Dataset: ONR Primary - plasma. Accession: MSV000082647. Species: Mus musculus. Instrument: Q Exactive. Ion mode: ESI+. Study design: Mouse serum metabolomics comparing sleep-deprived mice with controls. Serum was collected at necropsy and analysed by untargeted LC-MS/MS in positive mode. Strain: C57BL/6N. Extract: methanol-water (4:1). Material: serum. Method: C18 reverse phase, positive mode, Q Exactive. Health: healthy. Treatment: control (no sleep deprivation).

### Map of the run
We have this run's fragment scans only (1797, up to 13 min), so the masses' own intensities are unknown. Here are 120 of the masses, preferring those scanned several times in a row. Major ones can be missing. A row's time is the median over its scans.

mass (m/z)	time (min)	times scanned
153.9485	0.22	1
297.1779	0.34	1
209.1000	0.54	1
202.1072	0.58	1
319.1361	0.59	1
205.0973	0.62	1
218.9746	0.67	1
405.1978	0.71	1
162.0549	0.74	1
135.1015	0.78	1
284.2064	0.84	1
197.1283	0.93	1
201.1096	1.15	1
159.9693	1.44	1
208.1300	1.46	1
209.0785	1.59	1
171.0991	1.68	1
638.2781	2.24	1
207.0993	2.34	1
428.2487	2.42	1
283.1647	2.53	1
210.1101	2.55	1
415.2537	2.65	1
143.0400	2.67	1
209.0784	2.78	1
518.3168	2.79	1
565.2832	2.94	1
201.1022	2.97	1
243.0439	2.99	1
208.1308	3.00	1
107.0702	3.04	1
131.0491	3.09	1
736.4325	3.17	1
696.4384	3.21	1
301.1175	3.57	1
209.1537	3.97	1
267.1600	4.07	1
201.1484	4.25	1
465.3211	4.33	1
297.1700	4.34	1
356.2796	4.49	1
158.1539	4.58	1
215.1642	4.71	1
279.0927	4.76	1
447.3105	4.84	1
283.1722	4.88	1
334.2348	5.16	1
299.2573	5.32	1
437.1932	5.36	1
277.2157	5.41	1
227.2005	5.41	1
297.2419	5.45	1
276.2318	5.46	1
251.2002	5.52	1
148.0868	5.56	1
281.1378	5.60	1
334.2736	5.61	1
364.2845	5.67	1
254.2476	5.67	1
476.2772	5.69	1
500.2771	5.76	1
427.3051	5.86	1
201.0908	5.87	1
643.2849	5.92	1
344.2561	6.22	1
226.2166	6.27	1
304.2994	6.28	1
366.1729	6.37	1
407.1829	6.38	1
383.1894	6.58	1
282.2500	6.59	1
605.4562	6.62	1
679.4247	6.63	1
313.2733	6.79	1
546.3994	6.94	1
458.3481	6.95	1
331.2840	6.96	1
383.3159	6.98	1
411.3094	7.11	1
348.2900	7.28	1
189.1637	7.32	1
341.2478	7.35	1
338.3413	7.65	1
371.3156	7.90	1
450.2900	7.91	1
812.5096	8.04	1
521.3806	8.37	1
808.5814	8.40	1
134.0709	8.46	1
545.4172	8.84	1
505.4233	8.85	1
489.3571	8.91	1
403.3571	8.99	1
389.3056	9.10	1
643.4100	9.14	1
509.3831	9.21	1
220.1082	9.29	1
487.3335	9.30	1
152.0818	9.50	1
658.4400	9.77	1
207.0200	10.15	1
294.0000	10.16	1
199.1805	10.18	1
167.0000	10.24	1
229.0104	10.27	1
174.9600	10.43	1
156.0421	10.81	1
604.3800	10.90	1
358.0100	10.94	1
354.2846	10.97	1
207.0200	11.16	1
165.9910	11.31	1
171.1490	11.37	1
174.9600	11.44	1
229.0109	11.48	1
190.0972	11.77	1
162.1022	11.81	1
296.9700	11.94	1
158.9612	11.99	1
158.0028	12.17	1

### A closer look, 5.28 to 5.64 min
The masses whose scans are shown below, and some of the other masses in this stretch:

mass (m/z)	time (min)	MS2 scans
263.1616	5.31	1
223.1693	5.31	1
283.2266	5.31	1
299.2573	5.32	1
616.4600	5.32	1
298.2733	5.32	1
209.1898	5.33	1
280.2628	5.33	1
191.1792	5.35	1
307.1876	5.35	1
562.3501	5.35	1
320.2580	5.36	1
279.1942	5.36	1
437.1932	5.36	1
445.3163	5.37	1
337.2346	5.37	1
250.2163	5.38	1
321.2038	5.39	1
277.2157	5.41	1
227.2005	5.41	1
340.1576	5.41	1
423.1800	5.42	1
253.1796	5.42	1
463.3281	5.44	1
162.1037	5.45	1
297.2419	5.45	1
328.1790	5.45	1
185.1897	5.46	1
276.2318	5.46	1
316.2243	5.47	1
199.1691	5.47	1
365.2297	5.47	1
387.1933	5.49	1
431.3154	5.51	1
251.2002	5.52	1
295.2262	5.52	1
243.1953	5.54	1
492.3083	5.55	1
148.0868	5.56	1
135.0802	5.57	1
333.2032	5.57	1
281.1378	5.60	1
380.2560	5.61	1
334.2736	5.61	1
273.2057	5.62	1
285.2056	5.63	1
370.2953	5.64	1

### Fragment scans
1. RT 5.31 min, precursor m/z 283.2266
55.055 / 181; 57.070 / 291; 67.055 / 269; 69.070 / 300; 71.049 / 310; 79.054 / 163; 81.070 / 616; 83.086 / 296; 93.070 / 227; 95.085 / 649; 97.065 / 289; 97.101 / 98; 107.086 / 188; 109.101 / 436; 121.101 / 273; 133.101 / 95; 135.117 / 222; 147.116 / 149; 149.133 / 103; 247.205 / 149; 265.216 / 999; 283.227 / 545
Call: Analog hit: FA 16:1 | [M+H-H2O]+ | delta +46.0055 | +CH2O2. That gives C17H31O3+. The scaffold is a hypothesis.
Assigned peaks:
  55.055 C4H7+
  57.070 C4H9+
  67.055 C5H7+
  69.070 C5H9+
  71.049 C4H7O+
  79.054 C6H7+
  81.070 C6H9+
  83.086 C6H11+
  93.070 C7H9+
  95.085 C7H11+
  97.065 C6H9O+
  97.101 C7H13+
  107.086 C8H11+
  109.101 C8H13+
  121.101 C9H13+
  133.101 C10H13+
  135.117 C10H15+
  149.133 C11H17+
  265.216 C17H29O2+
  283.227 C17H31O3+ (precursor)

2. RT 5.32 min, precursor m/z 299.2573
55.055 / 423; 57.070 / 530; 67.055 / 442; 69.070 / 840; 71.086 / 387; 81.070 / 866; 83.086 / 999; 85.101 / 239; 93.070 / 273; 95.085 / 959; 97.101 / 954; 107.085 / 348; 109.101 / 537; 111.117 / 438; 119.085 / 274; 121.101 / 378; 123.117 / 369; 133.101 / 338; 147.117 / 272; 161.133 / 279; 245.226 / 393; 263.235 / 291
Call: Composition C18H35O3+; not identified further. Estimated probability 1.00. Class: Fatty Acyls.
Assigned peaks:
  55.055 C4H7+
  57.070 C4H9+
  67.055 C5H7+
  69.070 C5H9+
  71.086 C5H11+
  81.070 C6H9+
  83.086 C6H11+
  85.101 C6H13+
  93.070 C7H9+
  95.085 C7H11+
  97.101 C7H13+
  107.085 C8H11+
  109.101 C8H13+
  111.117 C8H15+
  119.085 C9H11+
  121.101 C9H13+
  123.117 C9H15+
  133.101 C10H13+
  147.117 C11H15+
  161.133 C12H17+
  245.226 C18H29+

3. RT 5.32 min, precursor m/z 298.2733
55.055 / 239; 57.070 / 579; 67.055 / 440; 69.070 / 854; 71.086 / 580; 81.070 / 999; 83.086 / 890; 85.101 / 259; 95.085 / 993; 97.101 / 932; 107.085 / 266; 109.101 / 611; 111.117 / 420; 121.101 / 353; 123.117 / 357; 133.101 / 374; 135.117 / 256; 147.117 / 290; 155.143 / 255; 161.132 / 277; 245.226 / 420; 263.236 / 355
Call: Composition C18H36NO2+; not identified further. Estimated probability 1.00.
Assigned peaks:
  55.055 C4H7+
  57.070 C4H9+
  67.055 C5H7+
  69.070 C5H9+
  71.086 C5H11+
  81.070 C6H9+
  83.086 C6H11+
  85.101 C6H13+
  95.085 C7H11+
  97.101 C7H13+
  107.085 C8H11+
  109.101 C8H13+
  111.117 C8H15+
  121.101 C9H13+
  123.117 C9H15+
  133.101 C10H13+
  135.117 C10H15+
  147.117 C11H15+
  155.143 C10H19O+
  161.132 C12H17+
  245.226 C18H29+
  263.236 C18H31O+

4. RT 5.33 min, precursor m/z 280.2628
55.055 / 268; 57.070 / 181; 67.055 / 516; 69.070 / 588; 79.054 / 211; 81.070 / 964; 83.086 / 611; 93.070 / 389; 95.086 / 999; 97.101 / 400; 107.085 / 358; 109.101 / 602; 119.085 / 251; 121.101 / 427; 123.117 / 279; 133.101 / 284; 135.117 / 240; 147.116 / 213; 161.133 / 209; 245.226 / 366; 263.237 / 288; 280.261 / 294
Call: Composition C18H34NO+; not identified further. Estimated probability 1.00.
Assigned peaks:
  55.055 C4H7+
  57.070 C4H9+
  67.055 C5H7+
  69.070 C5H9+
  79.054 C6H7+
  81.070 C6H9+
  83.086 C6H11+
  93.070 C7H9+
  95.086 C7H11+
  97.101 C7H13+
  107.085 C8H11+
  109.101 C8H13+
  119.085 C9H11+
  121.101 C9H13+
  123.117 C9H15+
  133.101 C10H13+
  135.117 C10H15+
  147.116 C11H15+
  245.226 C18H29+
  263.237 C18H31O+
  280.261 C18H34NO+ (precursor)

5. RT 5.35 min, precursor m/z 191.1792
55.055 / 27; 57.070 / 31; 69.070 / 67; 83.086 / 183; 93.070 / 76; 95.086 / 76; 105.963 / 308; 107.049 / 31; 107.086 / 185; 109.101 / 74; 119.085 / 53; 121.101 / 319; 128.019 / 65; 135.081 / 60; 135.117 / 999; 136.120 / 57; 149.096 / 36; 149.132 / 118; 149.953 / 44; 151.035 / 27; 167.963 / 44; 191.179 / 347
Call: Composition C14H23+; not identified further. Estimated probability 1.00.
Assigned peaks:
  69.070 C5H9+
  83.086 C6H11+
  93.070 C7H9+
  95.086 C7H11+
  107.086 C8H11+
  109.101 C8H13+
  119.085 C9H11+
  121.101 C9H13+
  135.117 C10H15+
  149.132 C11H17+
  191.179 C14H23+ (precursor)

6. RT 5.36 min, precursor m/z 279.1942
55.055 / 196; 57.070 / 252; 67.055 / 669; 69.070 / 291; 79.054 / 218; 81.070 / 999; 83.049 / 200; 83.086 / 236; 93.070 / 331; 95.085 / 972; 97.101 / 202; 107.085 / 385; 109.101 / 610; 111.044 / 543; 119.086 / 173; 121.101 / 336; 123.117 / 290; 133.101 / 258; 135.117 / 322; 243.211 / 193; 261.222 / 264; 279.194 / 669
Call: Composition C17H27O3+; not identified further. Estimated probability 0.99.
Assigned peaks:
  55.055 C4H7+
  57.070 C4H9+
  67.055 C5H7+
  69.070 C5H9+
  79.054 C6H7+
  81.070 C6H9+
  83.049 C5H7O+
  83.086 C6H11+
  93.070 C7H9+
  95.085 C7H11+
  97.101 C7H13+
  107.085 C8H11+
  109.101 C8H13+
  111.044 C6H7O2+
  119.086 C9H11+
  121.101 C9H13+
  123.117 C9H15+
  133.101 C10H13+
  135.117 C10H15+
  279.194 C17H27O3+ (precursor)

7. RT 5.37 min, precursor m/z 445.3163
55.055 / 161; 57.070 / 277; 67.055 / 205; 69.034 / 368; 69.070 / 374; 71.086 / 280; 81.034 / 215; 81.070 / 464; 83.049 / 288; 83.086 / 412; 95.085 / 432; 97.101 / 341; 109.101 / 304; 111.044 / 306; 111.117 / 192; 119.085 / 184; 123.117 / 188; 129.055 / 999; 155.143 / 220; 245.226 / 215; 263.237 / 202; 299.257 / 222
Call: Composition C24H45O7+; not identified further. Estimated probability 0.91.
Assigned peaks:
  55.055 C4H7+
  57.070 C4H9+
  67.055 C5H7+
  69.034 C4H5O+
  69.070 C5H9+
  71.086 C5H11+
  81.034 C5H5O+
  81.070 C6H9+
  83.049 C5H7O+
  83.086 C6H11+
  95.085 C7H11+
  97.101 C7H13+
  109.101 C8H13+
  111.044 C6H7O2+
  111.117 C8H15+
  119.085 C9H11+
  123.117 C9H15+
  129.055 C6H9O3+
  155.143 C10H19O+
  263.237 C18H31O+
  299.257 C18H35O3+

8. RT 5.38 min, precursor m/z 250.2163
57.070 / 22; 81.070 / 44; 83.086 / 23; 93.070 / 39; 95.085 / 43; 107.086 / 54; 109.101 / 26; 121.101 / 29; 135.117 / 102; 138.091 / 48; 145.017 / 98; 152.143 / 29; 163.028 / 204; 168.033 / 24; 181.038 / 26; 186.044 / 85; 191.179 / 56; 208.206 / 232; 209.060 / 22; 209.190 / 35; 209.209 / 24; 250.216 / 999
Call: Composition C16H28NO+; not identified further. This ion alone may not settle the call. Estimated probability 0.94.
Assigned peaks:
  57.070 C4H9+
  81.070 C6H9+
  83.086 C6H11+
  93.070 C7H9+
  95.085 C7H11+
  107.086 C8H11+
  109.101 C8H13+
  121.101 C9H13+
  135.117 C10H15+
  138.091 C8H12NO+
  152.143 C10H18N+
  191.179 C14H23+
  208.206 C14H26N+
  209.190 C14H25O+
  250.216 C16H28NO+ (precursor)

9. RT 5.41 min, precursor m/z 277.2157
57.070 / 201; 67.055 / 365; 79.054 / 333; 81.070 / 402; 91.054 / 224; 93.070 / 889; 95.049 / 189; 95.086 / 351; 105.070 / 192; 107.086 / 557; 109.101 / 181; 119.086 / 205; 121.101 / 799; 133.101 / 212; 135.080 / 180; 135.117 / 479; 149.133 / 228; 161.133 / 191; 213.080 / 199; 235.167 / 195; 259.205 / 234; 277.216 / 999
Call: Composition C18H29O2+; not identified further. May be an in-source fragment. Estimated probability 1.00.
Assigned peaks:
  57.070 C4H9+
  67.055 C5H7+
  79.054 C6H7+
  81.070 C6H9+
  91.054 C7H7+
  93.070 C7H9+
  95.049 C6H7O+
  95.086 C7H11+
  105.070 C8H9+
  107.086 C8H11+
  109.101 C8H13+
  119.086 C9H11+
  121.101 C9H13+
  133.101 C10H13+
  135.080 C9H11O+
  135.117 C10H15+
  149.133 C11H17+
  161.133 C12H17+
  259.205 C18H27O+
  277.216 C18H29O2+ (precursor)

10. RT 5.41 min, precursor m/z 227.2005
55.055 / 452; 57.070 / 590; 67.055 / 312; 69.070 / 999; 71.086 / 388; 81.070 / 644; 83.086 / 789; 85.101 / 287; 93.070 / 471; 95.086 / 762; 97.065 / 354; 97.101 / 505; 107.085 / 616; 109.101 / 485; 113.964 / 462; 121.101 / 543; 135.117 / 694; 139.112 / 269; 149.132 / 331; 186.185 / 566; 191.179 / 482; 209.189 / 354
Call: Composition C14H27O2+; not identified further. Estimated probability 1.00.
Assigned peaks:
  55.055 C4H7+
  57.070 C4H9+
  67.055 C5H7+
  69.070 C5H9+
  71.086 C5H11+
  81.070 C6H9+
  83.086 C6H11+
  85.101 C6H13+
  93.070 C7H9+
  95.086 C7H11+
  97.065 C6H9O+
  97.101 C7H13+
  107.085 C8H11+
  109.101 C8H13+
  121.101 C9H13+
  139.112 C9H15O+
  149.132 C11H17+
  191.179 C14H23+
  209.189 C14H25O+

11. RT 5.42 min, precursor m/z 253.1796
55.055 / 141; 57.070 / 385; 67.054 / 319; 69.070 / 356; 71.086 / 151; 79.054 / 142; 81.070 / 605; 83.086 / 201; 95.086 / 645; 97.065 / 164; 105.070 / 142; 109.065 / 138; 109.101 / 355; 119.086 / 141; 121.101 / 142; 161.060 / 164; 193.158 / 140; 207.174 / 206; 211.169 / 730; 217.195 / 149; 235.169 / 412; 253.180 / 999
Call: Composition C15H25O3+; not identified further. Estimated probability 1.00.
Assigned peaks:
  55.055 C4H7+
  57.070 C4H9+
  67.054 C5H7+
  69.070 C5H9+
  71.086 C5H11+
  79.054 C6H7+
  81.070 C6H9+
  83.086 C6H11+
  95.086 C7H11+
  97.065 C6H9O+
  105.070 C8H9+
  109.065 C7H9O+
  109.101 C8H13+
  119.086 C9H11+
  121.101 C9H13+
  193.158 C13H21O+
  207.174 C14H23O+
  211.169 C13H23O2+
  235.169 C15H23O2+
  253.180 C15H25O3+ (precursor)

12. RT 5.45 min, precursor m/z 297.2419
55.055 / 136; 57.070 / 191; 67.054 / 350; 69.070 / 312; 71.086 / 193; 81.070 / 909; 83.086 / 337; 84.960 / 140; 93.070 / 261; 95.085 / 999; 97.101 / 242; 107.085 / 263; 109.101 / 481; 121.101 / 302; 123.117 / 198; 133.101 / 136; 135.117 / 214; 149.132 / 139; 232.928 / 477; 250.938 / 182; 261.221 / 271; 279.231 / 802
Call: Composition C18H33O3+; not identified further. Estimated probability 1.00.
Assigned peaks:
  55.055 C4H7+
  57.070 C4H9+
  67.054 C5H7+
  69.070 C5H9+
  71.086 C5H11+
  81.070 C6H9+
  83.086 C6H11+
  93.070 C7H9+
  95.085 C7H11+
  97.101 C7H13+
  107.085 C8H11+
  109.101 C8H13+
  121.101 C9H13+
  123.117 C9H15+
  133.101 C10H13+
  135.117 C10H15+
  149.132 C11H17+
  261.221 C18H29O+
  279.231 C18H31O2+

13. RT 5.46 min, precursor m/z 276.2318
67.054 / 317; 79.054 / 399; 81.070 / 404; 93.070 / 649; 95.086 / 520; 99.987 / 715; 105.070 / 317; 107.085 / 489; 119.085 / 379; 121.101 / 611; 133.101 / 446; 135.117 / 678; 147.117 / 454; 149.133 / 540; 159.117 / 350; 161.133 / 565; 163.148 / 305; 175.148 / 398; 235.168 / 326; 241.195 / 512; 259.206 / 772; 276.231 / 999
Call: Best ion formula, uncertain: C18H30NO+. Estimated probability 0.81.
Assigned peaks:
  67.054 C5H7+
  79.054 C6H7+
  81.070 C6H9+
  93.070 C7H9+
  95.086 C7H11+
  105.070 C8H9+
  107.085 C8H11+
  119.085 C9H11+
  121.101 C9H13+
  133.101 C10H13+
  135.117 C10H15+
  147.117 C11H15+
  149.133 C11H17+
  159.117 C12H15+
  161.133 C12H17+
  163.148 C12H19+
  175.148 C13H19+
  241.195 C18H25+
  259.206 C18H27O+
  276.231 C18H30NO+ (precursor)

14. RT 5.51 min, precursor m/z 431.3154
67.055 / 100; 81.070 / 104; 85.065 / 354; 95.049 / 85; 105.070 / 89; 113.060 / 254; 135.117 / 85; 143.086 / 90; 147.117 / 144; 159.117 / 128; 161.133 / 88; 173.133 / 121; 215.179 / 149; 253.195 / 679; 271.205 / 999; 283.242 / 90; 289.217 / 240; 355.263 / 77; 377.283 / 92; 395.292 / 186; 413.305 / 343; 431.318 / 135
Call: Best ion formula, uncertain: C27H43O4+. Estimated probability 0.81. Class: Steroids and steroid derivatives.
Assigned peaks:
  67.055 C5H7+
  81.070 C6H9+
  85.065 C5H9O+
  95.049 C6H7O+
  105.070 C8H9+
  113.060 C6H9O2+
  135.117 C10H15+
  143.086 C11H11+
  147.117 C11H15+
  159.117 C12H15+
  161.133 C12H17+
  173.133 C13H17+
  215.179 C16H23+
  253.195 C19H25+
  271.205 C19H27O+
  283.242 C21H31+
  289.217 C19H29O2+
  355.263 C24H35O2+
  377.283 C27H37O+
  413.305 C27H41O3+
  431.318 C27H43O4+ (precursor)

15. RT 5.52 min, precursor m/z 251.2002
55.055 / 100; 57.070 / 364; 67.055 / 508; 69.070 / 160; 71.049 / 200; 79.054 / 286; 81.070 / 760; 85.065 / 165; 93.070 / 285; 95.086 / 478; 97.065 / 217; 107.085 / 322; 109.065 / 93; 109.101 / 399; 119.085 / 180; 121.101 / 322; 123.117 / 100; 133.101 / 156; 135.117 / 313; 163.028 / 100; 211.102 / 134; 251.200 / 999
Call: Composition C16H27O2+; not identified further. Estimated probability 1.00.
Assigned peaks:
  55.055 C4H7+
  57.070 C4H9+
  67.055 C5H7+
  69.070 C5H9+
  71.049 C4H7O+
  79.054 C6H7+
  81.070 C6H9+
  85.065 C5H9O+
  93.070 C7H9+
  95.086 C7H11+
  97.065 C6H9O+
  107.085 C8H11+
  109.065 C7H9O+
  109.101 C8H13+
  119.085 C9H11+
  121.101 C9H13+
  123.117 C9H15+
  133.101 C10H13+
  135.117 C10H15+
  251.200 C16H27O2+ (precursor)

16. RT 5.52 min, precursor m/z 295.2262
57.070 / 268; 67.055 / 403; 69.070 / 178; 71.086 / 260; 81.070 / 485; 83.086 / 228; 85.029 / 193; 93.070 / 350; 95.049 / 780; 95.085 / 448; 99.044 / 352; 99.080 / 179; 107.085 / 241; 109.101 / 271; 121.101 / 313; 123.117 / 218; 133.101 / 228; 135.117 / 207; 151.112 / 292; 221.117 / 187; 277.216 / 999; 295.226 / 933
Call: Composition C18H31O3+; not identified further. Estimated probability 1.00.
Assigned peaks:
  57.070 C4H9+
  67.055 C5H7+
  69.070 C5H9+
  71.086 C5H11+
  81.070 C6H9+
  83.086 C6H11+
  85.029 C4H5O2+
  93.070 C7H9+
  95.049 C6H7O+
  95.085 C7H11+
  99.044 C5H7O2+
  99.080 C6H11O+
  107.085 C8H11+
  109.101 C8H13+
  121.101 C9H13+
  123.117 C9H15+
  133.101 C10H13+
  135.117 C10H15+
  151.112 C10H15O+
  277.216 C18H29O2+
  295.226 C18H31O3+ (precursor)

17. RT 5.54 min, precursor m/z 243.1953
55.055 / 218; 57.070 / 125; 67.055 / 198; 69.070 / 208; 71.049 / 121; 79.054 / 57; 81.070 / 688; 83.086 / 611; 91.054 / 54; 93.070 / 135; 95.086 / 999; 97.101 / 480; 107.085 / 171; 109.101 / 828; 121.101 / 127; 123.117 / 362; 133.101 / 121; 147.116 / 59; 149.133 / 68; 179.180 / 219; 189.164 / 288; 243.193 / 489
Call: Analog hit: FA 18:2;O | [M+H]+ | delta -54.0470 | -C4H6. That gives C14H26O3 ([M+H]+). The scaffold is a hypothesis.
Assigned peaks:
  55.055 C4H7+
  57.070 C4H9+
  67.055 C5H7+
  69.070 C5H9+
  71.049 C4H7O+
  79.054 C6H7+
  81.070 C6H9+
  83.086 C6H11+
  91.054 C7H7+
  93.070 C7H9+
  95.086 C7H11+
  97.101 C7H13+
  107.085 C8H11+
  109.101 C8H13+
  121.101 C9H13+
  123.117 C9H15+
  133.101 C10H13+
  147.116 C11H15+
  149.133 C11H17+
  189.164 C14H21+
  243.193 C14H27O3+ (precursor)

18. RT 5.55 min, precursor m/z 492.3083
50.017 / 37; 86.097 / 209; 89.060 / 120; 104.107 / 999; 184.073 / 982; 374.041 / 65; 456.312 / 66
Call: Lipid: LPC 16:2 (C24H46NO7P, [M+H]+).
Assigned peaks:
  86.097 C5H12N+
  104.107 C5H14NO+
  184.073 C5H15NO4P+

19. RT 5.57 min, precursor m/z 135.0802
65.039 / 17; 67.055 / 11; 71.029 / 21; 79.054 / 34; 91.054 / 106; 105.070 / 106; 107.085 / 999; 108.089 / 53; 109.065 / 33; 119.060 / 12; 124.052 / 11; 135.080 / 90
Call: Composition C9H11O+; not identified further. Estimated probability 1.00. Class: Benzene and substituted derivatives.
Assigned peaks:
  91.054 C7H7+
  105.070 C8H9+
  107.085 C8H11+
  135.080 C9H11O+ (precursor)

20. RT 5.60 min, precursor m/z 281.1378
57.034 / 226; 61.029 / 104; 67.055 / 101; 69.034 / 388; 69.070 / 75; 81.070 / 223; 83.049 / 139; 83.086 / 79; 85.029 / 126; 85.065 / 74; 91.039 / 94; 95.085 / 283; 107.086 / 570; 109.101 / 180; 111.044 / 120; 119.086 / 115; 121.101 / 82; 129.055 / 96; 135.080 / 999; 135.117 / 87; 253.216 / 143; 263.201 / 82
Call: Composition C15H21O5+; not identified further. Estimated probability 0.99.
Assigned peaks:
  57.034 C3H5O+
  61.029 C2H5O2+
  67.055 C5H7+
  69.034 C4H5O+
  69.070 C5H9+
  81.070 C6H9+
  83.049 C5H7O+
  83.086 C6H11+
  85.029 C4H5O2+
  85.065 C5H9O+
  91.039 C3H7O3+
  95.085 C7H11+
  107.086 C8H11+
  109.101 C8H13+
  111.044 C6H7O2+
  119.086 C9H11+
  121.101 C9H13+
  129.055 C6H9O3+
  135.080 C9H11O+
  135.117 C10H15+

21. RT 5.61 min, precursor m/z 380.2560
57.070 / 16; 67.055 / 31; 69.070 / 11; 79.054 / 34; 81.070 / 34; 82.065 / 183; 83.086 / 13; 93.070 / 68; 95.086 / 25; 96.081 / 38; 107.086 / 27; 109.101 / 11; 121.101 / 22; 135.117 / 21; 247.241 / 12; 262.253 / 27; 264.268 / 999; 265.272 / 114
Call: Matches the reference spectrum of SPBP 18:1;O2: C18H38NO5P, ion [M+H]+. Only the carbons, unsaturation and extra oxygens of the chain are known.
Assigned peaks:
  57.070 C4H9+
  67.055 C5H7+
  69.070 C5H9+
  79.054 C6H7+
  81.070 C6H9+
  82.065 C5H8N+
  83.086 C6H11+
  93.070 C7H9+
  95.086 C7H11+
  96.081 C6H10N+
  107.086 C8H11+
  109.101 C8H13+
  121.101 C9H13+
  135.117 C10H15+

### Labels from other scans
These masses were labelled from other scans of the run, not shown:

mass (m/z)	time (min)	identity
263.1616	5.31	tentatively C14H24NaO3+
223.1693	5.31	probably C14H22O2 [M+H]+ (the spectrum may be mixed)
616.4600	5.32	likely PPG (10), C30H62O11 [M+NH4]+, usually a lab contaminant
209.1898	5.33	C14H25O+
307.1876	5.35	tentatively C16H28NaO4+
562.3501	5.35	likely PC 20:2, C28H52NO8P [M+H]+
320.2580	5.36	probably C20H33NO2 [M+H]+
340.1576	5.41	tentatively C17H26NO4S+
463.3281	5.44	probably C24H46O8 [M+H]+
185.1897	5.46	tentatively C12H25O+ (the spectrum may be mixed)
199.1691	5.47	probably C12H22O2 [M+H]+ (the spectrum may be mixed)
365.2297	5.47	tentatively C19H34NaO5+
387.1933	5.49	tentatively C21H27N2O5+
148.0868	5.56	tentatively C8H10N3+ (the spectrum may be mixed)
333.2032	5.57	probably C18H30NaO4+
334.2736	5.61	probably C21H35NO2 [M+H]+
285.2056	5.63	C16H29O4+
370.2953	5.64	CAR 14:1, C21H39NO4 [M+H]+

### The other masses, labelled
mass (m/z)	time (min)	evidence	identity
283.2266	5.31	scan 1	C17H31O3+
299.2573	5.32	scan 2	C18H35O3+
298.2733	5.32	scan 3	C18H36NO2+
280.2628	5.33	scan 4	C18H34NO+
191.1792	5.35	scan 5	C14H23+
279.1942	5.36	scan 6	C17H27O3+
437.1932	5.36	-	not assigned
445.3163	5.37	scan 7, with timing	probably [M+H-H2O]+ of the molecule that gives 463.3281 (C24H46O8)
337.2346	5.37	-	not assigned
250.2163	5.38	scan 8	probably C16H28NO+
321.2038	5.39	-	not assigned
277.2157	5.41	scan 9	C18H29O2+
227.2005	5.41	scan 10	C14H27O2+
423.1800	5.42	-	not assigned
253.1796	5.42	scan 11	C15H25O3+
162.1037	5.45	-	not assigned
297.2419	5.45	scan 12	C18H33O3+
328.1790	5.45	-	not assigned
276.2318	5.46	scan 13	tentatively C18H30NO+
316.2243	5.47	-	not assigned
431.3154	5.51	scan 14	tentatively C27H43O4+
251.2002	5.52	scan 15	C16H27O2+
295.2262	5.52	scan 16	C18H31O3+
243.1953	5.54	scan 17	probably C14H26O3 [M+H]+
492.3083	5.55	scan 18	LPC 16:2, C24H46NO7P [M+H]+
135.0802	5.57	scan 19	C9H11O+
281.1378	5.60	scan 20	C15H21O5+
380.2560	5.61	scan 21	putatively SPBP 18:1;O2, C18H38NO5P [M+H]+
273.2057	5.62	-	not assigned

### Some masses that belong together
- At 5.44 min, 2 masses probably come from one molecule, C24H46O8: 463.3281 [M+H]+ and 445.3163 [M+H-H2O]+.